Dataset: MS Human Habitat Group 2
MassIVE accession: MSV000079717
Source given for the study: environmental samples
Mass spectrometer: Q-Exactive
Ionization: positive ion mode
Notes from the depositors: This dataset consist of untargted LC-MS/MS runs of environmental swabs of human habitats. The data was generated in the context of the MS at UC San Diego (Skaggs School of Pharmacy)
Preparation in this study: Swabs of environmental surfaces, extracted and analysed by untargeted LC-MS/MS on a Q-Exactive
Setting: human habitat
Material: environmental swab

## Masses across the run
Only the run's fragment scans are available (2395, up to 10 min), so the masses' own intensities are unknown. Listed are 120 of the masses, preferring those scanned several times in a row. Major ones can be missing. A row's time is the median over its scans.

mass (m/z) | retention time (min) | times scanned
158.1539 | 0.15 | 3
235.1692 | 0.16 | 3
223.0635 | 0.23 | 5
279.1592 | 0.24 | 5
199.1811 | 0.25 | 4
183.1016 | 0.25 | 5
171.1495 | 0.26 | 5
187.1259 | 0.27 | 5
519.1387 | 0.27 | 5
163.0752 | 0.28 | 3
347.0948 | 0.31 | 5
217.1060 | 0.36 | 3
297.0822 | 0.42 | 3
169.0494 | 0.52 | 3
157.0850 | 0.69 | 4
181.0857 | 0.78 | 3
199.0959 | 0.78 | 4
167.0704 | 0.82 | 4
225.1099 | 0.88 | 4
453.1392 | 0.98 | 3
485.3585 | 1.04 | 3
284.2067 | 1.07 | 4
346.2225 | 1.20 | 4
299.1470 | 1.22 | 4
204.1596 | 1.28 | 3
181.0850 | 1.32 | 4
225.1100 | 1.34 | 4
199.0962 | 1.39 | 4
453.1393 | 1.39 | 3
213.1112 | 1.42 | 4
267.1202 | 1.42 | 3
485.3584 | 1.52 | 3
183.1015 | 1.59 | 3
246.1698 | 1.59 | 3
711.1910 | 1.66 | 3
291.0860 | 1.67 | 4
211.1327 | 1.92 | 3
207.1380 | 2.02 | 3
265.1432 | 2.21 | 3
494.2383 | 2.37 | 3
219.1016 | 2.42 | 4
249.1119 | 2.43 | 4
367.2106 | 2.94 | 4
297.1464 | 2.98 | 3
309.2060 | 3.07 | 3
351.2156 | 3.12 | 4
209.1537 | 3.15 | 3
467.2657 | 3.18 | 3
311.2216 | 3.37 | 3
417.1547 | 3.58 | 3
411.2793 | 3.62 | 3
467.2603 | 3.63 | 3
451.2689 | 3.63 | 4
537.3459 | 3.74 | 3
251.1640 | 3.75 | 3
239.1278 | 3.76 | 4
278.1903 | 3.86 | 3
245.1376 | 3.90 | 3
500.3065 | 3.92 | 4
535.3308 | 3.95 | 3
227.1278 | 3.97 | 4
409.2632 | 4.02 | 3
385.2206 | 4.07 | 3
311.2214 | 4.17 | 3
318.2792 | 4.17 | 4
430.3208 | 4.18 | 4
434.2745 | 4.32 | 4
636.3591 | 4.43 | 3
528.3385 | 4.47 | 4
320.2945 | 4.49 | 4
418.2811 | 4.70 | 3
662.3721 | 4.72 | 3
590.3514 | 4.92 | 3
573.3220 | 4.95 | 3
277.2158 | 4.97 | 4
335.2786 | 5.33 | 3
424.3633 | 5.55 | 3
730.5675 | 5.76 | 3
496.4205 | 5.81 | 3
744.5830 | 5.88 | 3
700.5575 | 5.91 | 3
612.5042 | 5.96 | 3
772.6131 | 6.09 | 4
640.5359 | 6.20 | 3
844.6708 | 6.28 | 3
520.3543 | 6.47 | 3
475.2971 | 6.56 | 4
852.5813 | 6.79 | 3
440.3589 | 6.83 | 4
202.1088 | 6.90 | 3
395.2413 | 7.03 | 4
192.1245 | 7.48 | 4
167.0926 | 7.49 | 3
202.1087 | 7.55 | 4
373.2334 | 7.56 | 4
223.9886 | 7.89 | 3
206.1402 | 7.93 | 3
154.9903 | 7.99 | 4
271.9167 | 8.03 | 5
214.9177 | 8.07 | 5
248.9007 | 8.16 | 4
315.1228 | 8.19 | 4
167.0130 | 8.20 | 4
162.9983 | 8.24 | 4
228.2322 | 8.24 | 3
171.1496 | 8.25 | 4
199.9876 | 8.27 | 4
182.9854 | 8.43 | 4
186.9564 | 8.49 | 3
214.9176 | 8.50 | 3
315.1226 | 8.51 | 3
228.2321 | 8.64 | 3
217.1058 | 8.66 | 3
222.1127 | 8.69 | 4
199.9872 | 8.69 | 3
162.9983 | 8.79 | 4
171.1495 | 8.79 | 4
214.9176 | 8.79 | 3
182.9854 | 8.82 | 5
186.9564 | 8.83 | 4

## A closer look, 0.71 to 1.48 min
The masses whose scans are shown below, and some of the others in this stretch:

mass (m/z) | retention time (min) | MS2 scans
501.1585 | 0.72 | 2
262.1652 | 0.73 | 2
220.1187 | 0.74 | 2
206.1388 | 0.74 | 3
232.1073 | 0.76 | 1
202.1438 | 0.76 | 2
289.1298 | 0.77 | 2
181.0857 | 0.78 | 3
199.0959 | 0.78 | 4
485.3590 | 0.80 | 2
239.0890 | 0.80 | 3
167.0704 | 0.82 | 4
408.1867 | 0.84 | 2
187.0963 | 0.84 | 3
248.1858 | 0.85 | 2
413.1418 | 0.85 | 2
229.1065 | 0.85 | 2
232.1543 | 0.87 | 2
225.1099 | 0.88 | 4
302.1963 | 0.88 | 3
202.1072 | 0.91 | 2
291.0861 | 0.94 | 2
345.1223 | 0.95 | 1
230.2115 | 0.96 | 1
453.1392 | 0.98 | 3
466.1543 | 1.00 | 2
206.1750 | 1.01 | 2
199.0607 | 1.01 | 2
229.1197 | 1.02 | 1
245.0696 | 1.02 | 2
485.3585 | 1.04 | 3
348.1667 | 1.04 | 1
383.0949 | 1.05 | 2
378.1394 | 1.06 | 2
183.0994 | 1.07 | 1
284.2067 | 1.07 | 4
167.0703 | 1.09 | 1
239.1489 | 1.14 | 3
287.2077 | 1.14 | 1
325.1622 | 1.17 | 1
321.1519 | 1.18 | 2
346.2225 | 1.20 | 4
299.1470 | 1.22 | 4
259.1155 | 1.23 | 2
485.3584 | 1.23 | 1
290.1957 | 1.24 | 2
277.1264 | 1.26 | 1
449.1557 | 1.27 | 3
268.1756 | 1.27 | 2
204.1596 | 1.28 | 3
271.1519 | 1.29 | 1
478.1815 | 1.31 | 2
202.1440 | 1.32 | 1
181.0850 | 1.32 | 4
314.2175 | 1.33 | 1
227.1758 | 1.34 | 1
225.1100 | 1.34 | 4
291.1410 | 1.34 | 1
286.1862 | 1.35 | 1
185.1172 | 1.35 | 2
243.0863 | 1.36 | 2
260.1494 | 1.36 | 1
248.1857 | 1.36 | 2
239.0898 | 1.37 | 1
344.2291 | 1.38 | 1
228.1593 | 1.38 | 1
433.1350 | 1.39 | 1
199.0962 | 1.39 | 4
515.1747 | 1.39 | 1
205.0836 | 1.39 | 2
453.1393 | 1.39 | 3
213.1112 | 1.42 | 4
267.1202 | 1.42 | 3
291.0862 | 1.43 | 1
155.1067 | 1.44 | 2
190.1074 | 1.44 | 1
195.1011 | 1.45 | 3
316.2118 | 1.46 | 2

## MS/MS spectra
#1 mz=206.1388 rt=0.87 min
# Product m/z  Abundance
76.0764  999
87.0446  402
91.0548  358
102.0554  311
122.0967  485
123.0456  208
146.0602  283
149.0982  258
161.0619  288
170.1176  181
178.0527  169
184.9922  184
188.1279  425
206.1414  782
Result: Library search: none. Formula candidates: C9H20NO4+, score 0.93. If C9H20NO4+: assigned ions: 188.1279 C9H18NO3+, 170.1176 C9H16NO2+, 122.0967 C8H12N+, 102.0554 C4H8NO2+, 91.0548 C7H7+, 87.0446 C4H7O2+, 76.0764 C3H10NO+. Losses from the precursor: H2O to 188.1279, 2 H2O to 170.1176.

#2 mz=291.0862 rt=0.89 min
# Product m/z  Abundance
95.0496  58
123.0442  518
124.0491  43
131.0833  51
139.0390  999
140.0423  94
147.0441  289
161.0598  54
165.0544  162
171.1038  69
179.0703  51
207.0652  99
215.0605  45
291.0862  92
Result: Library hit: epicatechin; C15H14O6; [M+H]+; Oc1cc(O)c2c(c1)OC(c1ccc(O)c(O)c1)C(O)C2. Ambiguous: 3`,4,4`,5,7-Pentahydroxyflavan (Oc1cc(O)c2c(c1)OC(c1ccc(O)c(O)c1)CC2O) fits too.
Peak formulas, by exact mass:
- 291.0862 C15H15O6+ (precursor)
- 207.0652 C11H11O4+ (loss of C4H4O2)
- 179.0703 C10H11O3+ (loss of C5H4O3)
- 165.0544 C9H9O3+ (loss of C6H6O3)
- 161.0598 C10H9O2+ (loss of C5H6O4)
- 147.0441 C9H7O2+ (loss of C6H8O4)
- 139.0390 C7H7O3+ (loss of C8H8O3)
- 123.0442 C7H7O2+ (loss of C8H8O4)
- 95.0496 C6H7O+ (loss of C9H8O5)

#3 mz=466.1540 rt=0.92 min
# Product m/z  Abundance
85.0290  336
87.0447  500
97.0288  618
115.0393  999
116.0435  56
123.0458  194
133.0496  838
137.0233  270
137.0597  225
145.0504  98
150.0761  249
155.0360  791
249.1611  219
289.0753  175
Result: The ion is C18H28NO13+.
Peak formulas, by exact mass:
- 150.0761 C5H12NO4+
- 145.0504 C6H9O4+
- 137.0597 C8H9O2+
- 137.0233 C7H5O3+
- 133.0496 C5H9O4+
- 115.0393 C5H7O3+
- 97.0288 C5H5O2+
- 87.0447 C4H7O2+
- 85.0290 C4H5O2+

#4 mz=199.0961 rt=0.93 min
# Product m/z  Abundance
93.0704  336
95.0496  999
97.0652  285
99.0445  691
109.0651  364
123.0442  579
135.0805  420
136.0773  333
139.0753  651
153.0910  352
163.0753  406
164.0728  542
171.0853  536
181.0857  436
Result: The ion is C10H15O4+.
Peak formulas, by exact mass:
- 181.0857 C10H13O3+ (loss of H2O)
- 163.0753 C10H11O2+ (loss of 2 H2O)
- 153.0910 C9H13O2+ (loss of CH2O2)
- 139.0753 C8H11O2+ (loss of C2H4O2)
- 135.0805 C9H11O+ (loss of CH2O2 + H2O)
- 123.0442 C7H7O2+ (loss of C3H8O2)
- 109.0651 C7H9O+ (loss of C3H6O3)
- 99.0445 C5H7O2+ (loss of C5H8O2)
- 97.0652 C6H9O+ (loss of C4H6O3)
- 95.0496 C6H7O+ (loss of C4H8O3)
- 93.0704 C7H9+ (loss of C3H6O4)

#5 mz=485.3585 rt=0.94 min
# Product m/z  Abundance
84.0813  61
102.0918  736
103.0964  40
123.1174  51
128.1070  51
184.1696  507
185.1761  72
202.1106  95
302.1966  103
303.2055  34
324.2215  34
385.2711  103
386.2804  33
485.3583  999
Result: Ion C26H49N2O6+, likely [M+H]+ of C26H48N2O6; structure open. Class: Piperidines.
Peak formulas, by exact mass:
- 485.3583 C26H49N2O6+ (precursor)
- 385.2711 C20H37N2O5+ (loss of C6H12O)
- 302.1966 C15H28NO5+ (loss of C11H21NO)
- 202.1106 C12H14N2O+•
- 184.1696 C11H22NO+
- 128.1070 C7H14NO+
- 123.1174 C9H15+
- 102.0918 C5H12NO+
- 84.0813 C5H10N+
Candidates for C26H48N2O6 [M+H]+, with the chance of each:
- 0.49 CC1(C)CC(OC(=O)CCC(=O)OC2CC(C)(C)N(CCO)C(C)(C)C2)CC(C)(C)N1CCO
- 0.05 CCON1C(C)(C)CC(OC(=O)CCC(=O)OC2CC(C)(C)N(OCC)C(C)(C)C2)CC1(C)C
- 0.46 not listed

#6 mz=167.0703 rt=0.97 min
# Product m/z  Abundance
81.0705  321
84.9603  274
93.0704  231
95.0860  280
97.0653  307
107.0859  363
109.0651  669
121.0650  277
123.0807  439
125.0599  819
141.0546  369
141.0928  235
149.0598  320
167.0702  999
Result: Level 4: C9H11O3+.
Peak formulas, by exact mass:
- 167.0702 C9H11O3+ (precursor)
- 149.0598 C9H9O2+ (loss of H2O)
- 141.0546 C7H9O3+ (loss of C2H2)
- 125.0599 C7H9O2+ (loss of C2H2O)
- 121.0650 C8H9O+ (loss of CH2O2)
- 109.0651 C7H9O+ (loss of C2H2O2)
- 97.0653 C6H9O+ (loss of C3H2O2)
- 95.0860 C7H11+ (loss of C2O3)
- 93.0704 C7H9+ (loss of C2H2O3)
- 81.0705 C6H9+ (loss of C3H2O3)

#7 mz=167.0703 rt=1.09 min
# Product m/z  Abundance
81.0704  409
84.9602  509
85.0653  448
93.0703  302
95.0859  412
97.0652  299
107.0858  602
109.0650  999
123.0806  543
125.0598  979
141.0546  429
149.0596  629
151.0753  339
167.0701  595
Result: The ion is C9H11O3+.
Peak formulas, by exact mass:
- 167.0701 C9H11O3+ (precursor)
- 149.0596 C9H9O2+ (loss of H2O)
- 141.0546 C7H9O3+ (loss of C2H2)
- 125.0598 C7H9O2+ (loss of C2H2O)
- 109.0650 C7H9O+ (loss of C2H2O2)
- 97.0652 C6H9O+ (loss of C3H2O2)
- 95.0859 C7H11+ (loss of C2O3)
- 93.0703 C7H9+ (loss of C2H2O3)
- 85.0653 C5H9O+ (loss of C4H2O2)
- 81.0704 C6H9+ (loss of C3H2O3)

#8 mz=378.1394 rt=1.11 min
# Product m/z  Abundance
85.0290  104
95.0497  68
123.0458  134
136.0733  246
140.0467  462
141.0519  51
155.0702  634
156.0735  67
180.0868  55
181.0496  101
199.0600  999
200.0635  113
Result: Glucosyringic acid, COc1cc(C(=O)O)cc(OC)c1OC1OC(CO)C(O)C(O)C1O or a close isomer (C15H20O10, [M+NH4]+). Class: Tannins.
Peak formulas, by exact mass:
- 199.0600 C9H11O5+ (loss of C6H13NO5)
- 181.0496 C9H9O4+ (loss of C6H15NO6)
- 180.0868 C6H14NO5+ (loss of C9H10O5)
- 155.0702 C8H11O3+
- 140.0467 C7H8O3+•
- 95.0497 C6H7O+
- 85.0290 C4H5O2+
Candidates for C15H20O10 [M+NH4]+, with the chance of each:
- 0.40 Glucosyringic acid, COc1cc(C(=O)O)cc(OC)c1OC1OC(CO)C(O)C(O)C1O
- 0.12 Benzoic acid + 1O, 2MeO, O-Hex, COc1cc(C(=O)OC2OC(CO)C(O)C(O)C2O)cc(OC)c1O
- 0.48 not listed

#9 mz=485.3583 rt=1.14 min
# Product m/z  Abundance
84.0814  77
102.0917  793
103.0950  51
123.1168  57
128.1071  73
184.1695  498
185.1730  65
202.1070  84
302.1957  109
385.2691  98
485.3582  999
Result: Ion C26H49N2O6+, likely [M+H]+ of C26H48N2O6; structure open. Class: Piperidines.
Peak formulas, by exact mass:
- 485.3582 C26H49N2O6+ (precursor)
- 385.2691 C20H37N2O5+ (loss of C6H12O)
- 302.1957 C15H28NO5+ (loss of C11H21NO)
- 202.1070 C9H16NO4+
- 184.1695 C11H22NO+
- 128.1071 C7H14NO+
- 123.1168 C9H15+
- 102.0917 C5H12NO+
- 84.0814 C5H10N+
Candidates for C26H48N2O6 [M+H]+, with the chance of each:
- 0.49 CC1(C)CC(OC(=O)CCC(=O)OC2CC(C)(C)N(CCO)C(C)(C)C2)CC(C)(C)N1CCO
- 0.05 CCON1C(C)(C)CC(OC(=O)CCC(=O)OC2CC(C)(C)N(OCC)C(C)(C)C2)CC1(C)C
- 0.46 not listed

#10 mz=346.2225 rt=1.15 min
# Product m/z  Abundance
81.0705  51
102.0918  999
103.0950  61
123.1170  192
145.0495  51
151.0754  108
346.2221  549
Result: Ion C17H32NO6+, likely [M+H]+ of C17H31NO6; structure open.
Peak formulas, by exact mass:
- 346.2221 C17H32NO6+ (precursor)
- 151.0754 C9H11O2+
- 145.0495 C6H9O4+
- 123.1170 C9H15+
- 102.0918 C5H12NO+
- 81.0705 C6H9+
Candidates for C17H31NO6 [M+H]+, with the chance of each:
- 0.16 CC1(C)CC(OC(=O)CCC(=O)OCCO)CC(C)(C)N1CCO (in silico)
- 0.05 CC1(C)CC(OCCOC(=O)CCC(=O)O)CC(C)(C)N1CCO (in silico)
- 0.79 not listed

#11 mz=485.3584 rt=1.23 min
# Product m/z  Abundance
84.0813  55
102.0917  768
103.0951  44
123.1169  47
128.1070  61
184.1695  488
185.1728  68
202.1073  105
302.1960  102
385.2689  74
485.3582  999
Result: Ion C26H49N2O6+, likely [M+H]+ of C26H48N2O6; structure open. Class: Piperidines.
Peak formulas, by exact mass:
- 485.3582 C26H49N2O6+ (precursor)
- 385.2689 C20H37N2O5+ (loss of C6H12O)
- 302.1960 C15H28NO5+ (loss of C11H21NO)
- 202.1073 C9H16NO4+
- 184.1695 C11H22NO+
- 128.1070 C7H14NO+
- 123.1169 C9H15+
- 102.0917 C5H12NO+
- 84.0813 C5H10N+
Candidates for C26H48N2O6 [M+H]+, with the chance of each:
- 0.49 CC1(C)CC(OC(=O)CCC(=O)OC2CC(C)(C)N(CCO)C(C)(C)C2)CC(C)(C)N1CCO
- 0.05 CCON1C(C)(C)CC(OC(=O)CCC(=O)OC2CC(C)(C)N(OCC)C(C)(C)C2)CC1(C)C
- 0.46 not listed

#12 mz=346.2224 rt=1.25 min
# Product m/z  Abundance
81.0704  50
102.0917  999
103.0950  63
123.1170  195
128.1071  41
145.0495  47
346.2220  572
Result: The ion is C17H32NO6+.
Peak formulas, by exact mass:
- 346.2220 C17H32NO6+ (precursor)
- 145.0495 C6H9O4+
- 128.1071 C7H14NO+
- 123.1170 C9H15+
- 102.0917 C5H12NO+
- 81.0704 C6H9+

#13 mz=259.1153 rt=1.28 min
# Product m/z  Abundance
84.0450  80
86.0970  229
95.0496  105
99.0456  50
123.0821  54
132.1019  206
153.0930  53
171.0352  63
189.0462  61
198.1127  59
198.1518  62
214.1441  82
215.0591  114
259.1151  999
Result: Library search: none. No confident formula. By mass alone: 95.0496 C6H7O+, 86.0970 C5H12N+, 84.0450 C4H6NO+.

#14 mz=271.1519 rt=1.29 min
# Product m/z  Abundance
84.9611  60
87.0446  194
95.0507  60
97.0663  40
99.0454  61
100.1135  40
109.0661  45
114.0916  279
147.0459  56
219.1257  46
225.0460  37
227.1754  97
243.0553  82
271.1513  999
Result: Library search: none. No confident formula. By mass alone: 114.0916 C6H12NO+, 87.0446 C4H7O2+.

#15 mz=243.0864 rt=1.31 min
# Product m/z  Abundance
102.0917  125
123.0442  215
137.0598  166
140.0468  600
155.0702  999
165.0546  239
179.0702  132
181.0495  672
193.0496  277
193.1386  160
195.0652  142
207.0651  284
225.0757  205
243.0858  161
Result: Ion C11H15O6+, likely [M+H]+ of C11H14O6; structure open. Class: Organooxygen compounds.
Peak formulas, by exact mass:
- 243.0858 C11H15O6+ (precursor)
- 225.0757 C11H13O5+ (loss of H2O)
- 207.0651 C11H11O4+ (loss of 2 H2O)
- 195.0652 C10H11O4+ (loss of CH4O2)
- 193.0496 C10H9O4+
- 181.0495 C9H9O4+ (loss of C2H6O2)
- 179.0702 C10H11O3+ (loss of CH2O2 + H2O)
- 165.0546 C9H9O3+ (loss of C2H6O3)
- 155.0702 C8H11O3+ (loss of C3H4O3)
- 140.0468 C7H8O3+•
- 137.0598 C8H9O2+ (loss of C3H6O4)
- 123.0442 C7H7O2+ (loss of C4H8O4)
Candidates for C11H14O6 [M+H]+, with the chance of each:
- 0.48 2,3-dihydroxy-1-(4-hydroxy-3,5-dimethoxyphenyl)propan-1-one, COc1cc(C(=O)C(O)CO)cc(OC)c1O
- 0.04 methyl 2-hydroxy-2-(4-hydroxy-3,5-dimethoxyphenyl)acetate, COC(=O)C(O)c1cc(OC)c(O)c(OC)c1
- 0.48 not listed

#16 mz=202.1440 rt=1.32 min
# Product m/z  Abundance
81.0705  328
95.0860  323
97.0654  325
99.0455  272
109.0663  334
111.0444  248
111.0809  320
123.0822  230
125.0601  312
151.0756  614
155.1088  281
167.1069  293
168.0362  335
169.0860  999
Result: Ion formula probably C10H20NO3+. Much of the strong signal is not assigned to this ion.

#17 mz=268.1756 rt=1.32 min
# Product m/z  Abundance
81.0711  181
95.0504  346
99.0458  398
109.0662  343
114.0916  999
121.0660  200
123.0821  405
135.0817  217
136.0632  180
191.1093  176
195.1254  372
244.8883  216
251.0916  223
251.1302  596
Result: Ion formula probably C11H26NO6+. This scan alone may not settle the call.

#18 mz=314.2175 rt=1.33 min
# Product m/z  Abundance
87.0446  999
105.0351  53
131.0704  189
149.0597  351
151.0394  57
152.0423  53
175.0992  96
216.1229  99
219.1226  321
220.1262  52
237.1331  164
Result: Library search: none. No confident formula. By mass alone: 87.0446 C4H7O2+.

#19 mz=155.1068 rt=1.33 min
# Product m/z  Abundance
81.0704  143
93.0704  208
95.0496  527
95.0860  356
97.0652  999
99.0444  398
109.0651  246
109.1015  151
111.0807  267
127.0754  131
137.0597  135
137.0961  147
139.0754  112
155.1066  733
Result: The ion is C9H15O2+.
Peak formulas, by exact mass:
- 155.1066 C9H15O2+ (precursor)
- 139.0754 C8H11O2+ (loss of CH4)
- 137.0961 C9H13O+ (loss of H2O)
- 127.0754 C7H11O2+ (loss of C2H4)
- 111.0807 C7H11O+ (loss of C2H4O)
- 109.1015 C8H13+ (loss of CH2O2)
- 109.0651 C7H9O+ (loss of C2H6O)
- 99.0444 C5H7O2+ (loss of C4H8)
- 97.0652 C6H9O+ (loss of C3H6O)
- 95.0860 C7H11+ (loss of C2H4O2)
- 95.0496 C6H7O+ (loss of C3H8O)
- 93.0704 C7H9+ (loss of C2H6O2)
- 81.0704 C6H9+ (loss of C3H6O2)

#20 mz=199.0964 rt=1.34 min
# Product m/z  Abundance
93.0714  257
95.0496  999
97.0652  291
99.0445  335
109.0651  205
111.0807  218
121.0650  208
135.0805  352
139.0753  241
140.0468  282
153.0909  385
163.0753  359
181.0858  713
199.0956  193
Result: Ion C10H15O4+, likely [M+H]+ of C10H14O4; structure open.
Peak formulas, by exact mass:
- 199.0956 C10H15O4+ (precursor)
- 181.0858 C10H13O3+ (loss of H2O)
- 163.0753 C10H11O2+ (loss of 2 H2O)
- 153.0909 C9H13O2+ (loss of CH2O2)
- 140.0468 C7H8O3+•
- 139.0753 C8H11O2+ (loss of C2H4O2)
- 135.0805 C9H11O+ (loss of CH2O2 + H2O)
- 121.0650 C8H9O+ (loss of C2H6O3)
- 111.0807 C7H11O+ (loss of C3H4O3)
- 109.0651 C7H9O+ (loss of C3H6O3)
- 99.0445 C5H7O2+ (loss of C5H8O2)
- 97.0652 C6H9O+ (loss of C4H6O3)
- 95.0496 C6H7O+ (loss of C4H8O3)

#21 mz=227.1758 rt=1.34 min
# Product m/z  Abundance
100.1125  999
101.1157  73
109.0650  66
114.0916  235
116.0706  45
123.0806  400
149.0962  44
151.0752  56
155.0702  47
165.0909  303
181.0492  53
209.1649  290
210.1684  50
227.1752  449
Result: Ion C12H23N2O2+, likely [M+H]+ of C12H22N2O2; structure open.
Peak formulas, by exact mass:
- 227.1752 C12H23N2O2+ (precursor)
- 209.1649 C12H21N2O+ (loss of H2O)
- 149.0962 C10H13O+
- 116.0706 C5H10NO2+ (loss of C7H13N)
- 114.0916 C6H12NO+ (loss of C6H11NO)
- 109.0650 C7H9O+ (loss of C5H14N2O)
- 100.1125 C6H14N+ (loss of C6H9NO2)
Candidates for C12H22N2O2 [M+H]+, with the chance of each:
- 0.36 1,8-diazacyclotetradecane-2,7-dione, O=C1CCCCC(=O)NCCCCCCN1
- 0.64 not listed

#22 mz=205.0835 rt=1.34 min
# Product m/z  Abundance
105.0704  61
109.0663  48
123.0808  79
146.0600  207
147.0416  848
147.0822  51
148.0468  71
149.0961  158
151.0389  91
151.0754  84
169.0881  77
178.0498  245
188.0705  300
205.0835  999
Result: Ion formula probably C10H14NaO3+. This scan alone may not settle the call.
Peak formulas, by exact mass:
- 205.0835 C10H14NaO3+ (precursor)
- 151.0754 C9H11O2+ (loss of CH3NaO)
- 147.0416 C7H8NaO2+ (loss of C3H6O)
- 105.0704 C8H9+ (loss of C2H5NaO3)

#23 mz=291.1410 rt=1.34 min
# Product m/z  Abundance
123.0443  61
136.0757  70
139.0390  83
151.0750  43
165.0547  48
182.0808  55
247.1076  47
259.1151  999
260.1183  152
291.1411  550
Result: Ion formula probably C11H24NaO7+. This ion alone may not settle the call.
Peak formulas, by exact mass:
- 291.1411 C11H24NaO7+ (precursor)
- 259.1151 C10H20NaO6+ (loss of CH4O)
- 151.0750 C9H11O2+
- 139.0390 C7H7O3+
- 123.0443 C7H7O2+

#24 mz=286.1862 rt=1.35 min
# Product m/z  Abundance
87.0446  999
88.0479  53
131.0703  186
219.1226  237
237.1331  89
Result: Ion C11H28NO7+, likely [M+NH4]+ of C11H24O7; structure open.
Peak formulas, by exact mass:
- 237.1331 C10H21O6+
- 219.1226 C10H19O5+
- 131.0703 C6H11O3+
- 87.0446 C4H7O2+
Candidates for C11H24O7 [M+NH4]+, with the chance of each:
- 0.15 COC(O)COCCOCCOCCOCCO
- 0.85 not listed

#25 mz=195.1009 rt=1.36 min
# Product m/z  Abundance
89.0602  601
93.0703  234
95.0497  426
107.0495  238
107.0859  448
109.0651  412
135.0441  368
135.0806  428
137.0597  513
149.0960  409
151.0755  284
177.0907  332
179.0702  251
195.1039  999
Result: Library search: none. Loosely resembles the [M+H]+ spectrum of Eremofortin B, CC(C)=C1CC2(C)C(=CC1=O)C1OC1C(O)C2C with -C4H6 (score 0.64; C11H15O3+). Formula candidates: C11H15O3+, score 0.87. If C11H15O3+: assigned ions: 179.0702 C10H11O3+, 177.0907 C11H13O2+, 151.0755 C9H11O2+, 149.0960 C10H13O+, 137.0597 C8H9O2+, 135.0806 C9H11O+, 135.0441 C8H7O2+, 109.0651 C7H9O+, 107.0859 C8H11+, 107.0495 C7H7O+, 95.0497 C6H7O+, 93.0703 C7H9+. Losses from the precursor: H2O to 177.0907, CH2O2 to 149.0960, C2H4O2 to 135.0806.

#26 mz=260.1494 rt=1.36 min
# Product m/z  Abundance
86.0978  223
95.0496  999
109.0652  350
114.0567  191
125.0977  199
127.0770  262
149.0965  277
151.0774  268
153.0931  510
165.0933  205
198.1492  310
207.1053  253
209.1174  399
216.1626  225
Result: Ion formula probably C12H22NO5+.

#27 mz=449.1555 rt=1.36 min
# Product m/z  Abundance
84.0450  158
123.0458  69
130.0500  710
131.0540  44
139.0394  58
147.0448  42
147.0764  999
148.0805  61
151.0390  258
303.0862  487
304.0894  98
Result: Ion C21H25N2O9+, likely [M+H]+ of C21H24N2O9; structure open.
Peak formulas, by exact mass:
- 303.0862 C16H15O6+ (loss of C5H10N2O3)
- 151.0390 C8H7O3+
- 147.0764 C5H11N2O3+
- 147.0448 C9H7O2+
- 139.0394 C7H7O3+
- 130.0500 C5H8NO3+
- 84.0450 C4H6NO+
Candidates for C21H24N2O9 [M+H]+, with the chance of each:
- 0.15 NC(=O)CCC(NCc1c(O)cc(O)c2c1OC(c1ccc(O)c(O)c1)C(O)C2)C(=O)O (in silico)
- 0.85 not listed

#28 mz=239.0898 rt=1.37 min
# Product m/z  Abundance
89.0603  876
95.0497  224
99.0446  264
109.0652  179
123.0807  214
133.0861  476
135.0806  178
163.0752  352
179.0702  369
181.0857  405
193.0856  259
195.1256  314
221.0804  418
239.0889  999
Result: Ion formula probably C10H16NaO5+. This scan alone may not settle the call.

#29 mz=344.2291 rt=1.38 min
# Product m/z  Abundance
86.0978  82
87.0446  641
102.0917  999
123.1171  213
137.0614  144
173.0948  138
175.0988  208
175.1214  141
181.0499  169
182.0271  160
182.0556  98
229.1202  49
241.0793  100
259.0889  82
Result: Ion formula probably C14H34NO8+. This scan alone may not settle the call.
Peak formulas, by exact mass:
- 175.0988 C11H13NO+•
- 123.1171 C9H15+
- 87.0446 C4H7O2+

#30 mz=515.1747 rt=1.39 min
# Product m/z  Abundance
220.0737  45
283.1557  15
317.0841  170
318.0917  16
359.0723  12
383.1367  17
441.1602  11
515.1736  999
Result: Ion C21H32NaO13+, likely [M+Na]+ of C21H32O13; structure open. Class: Organooxygen compounds.
Peak formulas, by exact mass:
- 515.1736 C21H32NaO13+ (precursor)
- 441.1602 C17H29O13+ (loss of C4H3Na)
- 317.0841 C11H18NaO9+ (loss of C10H14O4)
- 220.0737 C12H12O4+•

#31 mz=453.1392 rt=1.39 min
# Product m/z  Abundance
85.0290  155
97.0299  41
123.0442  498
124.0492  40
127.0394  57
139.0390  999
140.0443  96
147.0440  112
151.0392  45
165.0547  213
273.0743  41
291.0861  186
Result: [M+H]+ of C21H24O11; a weak lead is Catechin 7-O-glucopyranoside, OCC1OC(Oc2cc(O)c3c(c2)OC(c2ccc(O)c(O)c2)C(O)C3)C(O)C(O)C1O or something close to it. Class: Flavonoids.
Peak formulas, by exact mass:
- 291.0861 C15H15O6+ (loss of C6H10O5)
- 165.0547 C9H9O3+
- 151.0392 C8H7O3+
- 147.0440 C9H7O2+
- 139.0390 C7H7O3+
- 127.0394 C6H7O3+
- 123.0442 C7H7O2+
- 85.0290 C4H5O2+

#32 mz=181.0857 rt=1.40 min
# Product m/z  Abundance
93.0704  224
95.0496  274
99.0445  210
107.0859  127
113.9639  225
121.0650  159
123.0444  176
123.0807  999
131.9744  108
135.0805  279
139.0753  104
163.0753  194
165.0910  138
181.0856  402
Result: Comes out with scan 20, and together they fit one molecule, C10H14O4, as [M+H]+ there and [M+H-H2O]+ here. The ion is then C10H13O3+.
Peak formulas, by exact mass:
- 181.0856 C10H13O3+ (precursor)
- 163.0753 C10H11O2+ (loss of H2O)
- 139.0753 C8H11O2+ (loss of C2H2O)
- 135.0805 C9H11O+ (loss of CH2O2)
- 123.0444 C7H7O2+ (loss of C3H6O)
- 121.0650 C8H9O+ (loss of C2H4O2)
- 107.0859 C8H11+ (loss of C2H2O3)
- 99.0445 C5H7O2+ (loss of C5H6O)
- 95.0496 C6H7O+ (loss of C4H6O2)
- 93.0704 C7H9+ (loss of C3H4O3)

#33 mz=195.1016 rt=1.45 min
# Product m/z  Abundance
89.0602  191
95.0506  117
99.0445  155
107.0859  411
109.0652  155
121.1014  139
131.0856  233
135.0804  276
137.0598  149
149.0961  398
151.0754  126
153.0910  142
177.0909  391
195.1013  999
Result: The ion is C11H15O3+.
Peak formulas, by exact mass:
- 195.1013 C11H15O3+ (precursor)
- 177.0909 C11H13O2+ (loss of H2O)
- 153.0910 C9H13O2+ (loss of C2H2O)
- 151.0754 C9H11O2+ (loss of C2H4O)
- 149.0961 C10H13O+ (loss of CH2O2)
- 137.0598 C8H9O2+ (loss of C3H6O)
- 135.0804 C9H11O+ (loss of C2H4O2)
- 131.0856 C10H11+ (loss of CH2O2 + H2O)
- 121.1014 C9H13+ (loss of C2H2O3)
- 109.0652 C7H9O+ (loss of C4H6O2)
- 107.0859 C8H11+ (loss of C3H4O3)
- 99.0445 C5H7O2+ (loss of C6H8O)

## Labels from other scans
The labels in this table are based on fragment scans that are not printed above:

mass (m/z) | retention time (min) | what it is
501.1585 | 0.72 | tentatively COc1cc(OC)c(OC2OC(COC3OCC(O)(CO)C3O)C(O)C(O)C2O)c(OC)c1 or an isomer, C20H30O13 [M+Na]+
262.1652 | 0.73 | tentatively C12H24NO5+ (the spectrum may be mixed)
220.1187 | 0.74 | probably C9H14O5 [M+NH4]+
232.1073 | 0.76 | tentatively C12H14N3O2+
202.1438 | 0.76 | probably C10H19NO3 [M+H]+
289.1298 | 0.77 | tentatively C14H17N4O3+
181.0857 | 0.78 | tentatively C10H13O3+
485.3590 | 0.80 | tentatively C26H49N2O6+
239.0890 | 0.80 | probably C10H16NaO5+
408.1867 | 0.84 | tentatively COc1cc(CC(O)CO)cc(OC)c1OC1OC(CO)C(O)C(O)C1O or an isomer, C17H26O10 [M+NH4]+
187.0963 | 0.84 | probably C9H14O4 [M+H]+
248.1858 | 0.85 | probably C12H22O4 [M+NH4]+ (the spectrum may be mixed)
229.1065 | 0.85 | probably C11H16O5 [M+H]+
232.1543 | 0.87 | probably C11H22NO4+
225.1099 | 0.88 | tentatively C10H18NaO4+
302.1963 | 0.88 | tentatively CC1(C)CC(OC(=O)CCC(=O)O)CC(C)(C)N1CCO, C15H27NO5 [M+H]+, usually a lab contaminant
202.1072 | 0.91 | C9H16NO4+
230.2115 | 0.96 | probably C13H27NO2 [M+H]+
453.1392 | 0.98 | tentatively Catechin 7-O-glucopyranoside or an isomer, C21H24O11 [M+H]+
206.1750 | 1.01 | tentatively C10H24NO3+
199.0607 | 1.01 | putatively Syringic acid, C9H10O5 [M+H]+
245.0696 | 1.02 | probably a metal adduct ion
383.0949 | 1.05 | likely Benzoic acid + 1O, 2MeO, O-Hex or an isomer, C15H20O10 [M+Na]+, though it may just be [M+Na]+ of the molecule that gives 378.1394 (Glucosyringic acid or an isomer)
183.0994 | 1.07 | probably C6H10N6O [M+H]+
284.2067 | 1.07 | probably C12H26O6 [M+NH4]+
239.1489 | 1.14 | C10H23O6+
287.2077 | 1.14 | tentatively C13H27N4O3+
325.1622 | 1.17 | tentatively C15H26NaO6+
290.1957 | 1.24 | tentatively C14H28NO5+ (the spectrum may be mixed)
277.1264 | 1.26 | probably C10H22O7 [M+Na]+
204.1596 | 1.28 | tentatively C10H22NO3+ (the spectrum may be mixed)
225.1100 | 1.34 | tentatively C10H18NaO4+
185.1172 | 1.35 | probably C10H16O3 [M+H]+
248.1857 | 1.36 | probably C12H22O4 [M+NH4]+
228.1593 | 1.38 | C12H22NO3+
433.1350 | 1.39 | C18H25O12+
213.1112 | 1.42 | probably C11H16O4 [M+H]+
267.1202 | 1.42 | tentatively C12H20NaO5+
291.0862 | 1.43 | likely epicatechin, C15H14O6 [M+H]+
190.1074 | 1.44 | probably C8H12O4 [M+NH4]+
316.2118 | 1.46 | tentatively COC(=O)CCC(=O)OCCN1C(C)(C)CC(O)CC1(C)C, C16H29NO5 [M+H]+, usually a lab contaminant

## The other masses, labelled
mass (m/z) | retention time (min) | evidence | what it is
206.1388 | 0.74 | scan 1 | unassigned
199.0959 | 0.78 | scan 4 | C10H15O4+
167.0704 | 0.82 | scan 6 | C9H11O3+
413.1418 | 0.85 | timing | probably [M+Na]+ of the molecule that gives 408.1867 (tentatively COc1cc(CC(O)CO)cc(OC)c1OC1OC(CO)C(O)C(O)C1O or an isomer)
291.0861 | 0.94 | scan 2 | putatively epicatechin or an isomer, C15H14O6 [M+H]+
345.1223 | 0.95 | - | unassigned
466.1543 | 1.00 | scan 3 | C18H28NO13+
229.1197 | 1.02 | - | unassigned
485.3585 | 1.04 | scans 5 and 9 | probably C26H48N2O6 [M+H]+
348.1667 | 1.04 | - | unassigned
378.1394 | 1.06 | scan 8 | Glucosyringic acid or an isomer, C15H20O10 [M+NH4]+
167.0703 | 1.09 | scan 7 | C9H11O3+
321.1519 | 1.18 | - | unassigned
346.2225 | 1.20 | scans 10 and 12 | probably C17H31NO6 [M+H]+
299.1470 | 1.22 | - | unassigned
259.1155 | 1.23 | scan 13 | unassigned
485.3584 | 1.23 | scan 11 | probably C26H48N2O6 [M+H]+
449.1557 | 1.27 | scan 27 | probably C21H24N2O9 [M+H]+
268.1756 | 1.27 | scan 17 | tentatively C11H26NO6+
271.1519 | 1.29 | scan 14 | unassigned
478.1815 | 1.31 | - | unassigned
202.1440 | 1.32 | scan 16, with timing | probably [M+NH4]+ of the molecule that gives 185.1172 (C10H16O3)
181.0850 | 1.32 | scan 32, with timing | probably [M+H-H2O]+ of the molecule that gives 199.0962 (C10H14O4)
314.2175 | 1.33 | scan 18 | unassigned
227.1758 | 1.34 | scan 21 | probably C12H22N2O2 [M+H]+
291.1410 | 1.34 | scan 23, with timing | probably [M+Na]+ of the molecule that gives 286.1862 (C11H24O7)
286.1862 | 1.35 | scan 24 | probably C11H24O7 [M+NH4]+
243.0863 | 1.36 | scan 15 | probably C11H14O6 [M+H]+
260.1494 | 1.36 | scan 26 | tentatively C12H22NO5+
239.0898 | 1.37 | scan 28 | tentatively C10H16NaO5+
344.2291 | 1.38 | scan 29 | tentatively C14H34NO8+
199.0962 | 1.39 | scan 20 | probably C10H14O4 [M+H]+
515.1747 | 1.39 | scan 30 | probably C21H32O13 [M+Na]+
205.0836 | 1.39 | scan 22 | tentatively C10H14NaO3+
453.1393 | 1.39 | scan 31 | tentatively Catechin 7-O-glucopyranoside or an isomer, C21H24O11 [M+H]+
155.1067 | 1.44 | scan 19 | C9H15O2+
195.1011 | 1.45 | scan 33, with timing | probably [M+H-H2O]+ of the molecule that gives 213.1112 (C11H16O4)

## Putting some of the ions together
- At 0.84 min, 2 masses probably come from one molecule, tentatively COc1cc(CC(O)CO)cc(OC)c1OC1OC(CO)C(O)C(O)C1O or an isomer (C17H26O10): 408.1867 [M+NH4]+ and 413.1418 [M+Na]+.
- At 1.35 min, 2 masses probably come from one molecule, C11H24O7: 286.1862 [M+NH4]+ and 291.1410 [M+Na]+.
- At 1.35 min, 2 masses probably come from one molecule, C10H16O3: 185.1172 [M+H]+ and 202.1440 [M+NH4]+.
- At 1.39 min, 2 masses probably come from one molecule, C10H14O4: 199.0962 [M+H]+ and 181.0850 [M+H-H2O]+.
- At 1.42 min, 2 masses probably come from one molecule, C11H16O4: 213.1112 [M+H]+ and 195.1011 [M+H-H2O]+.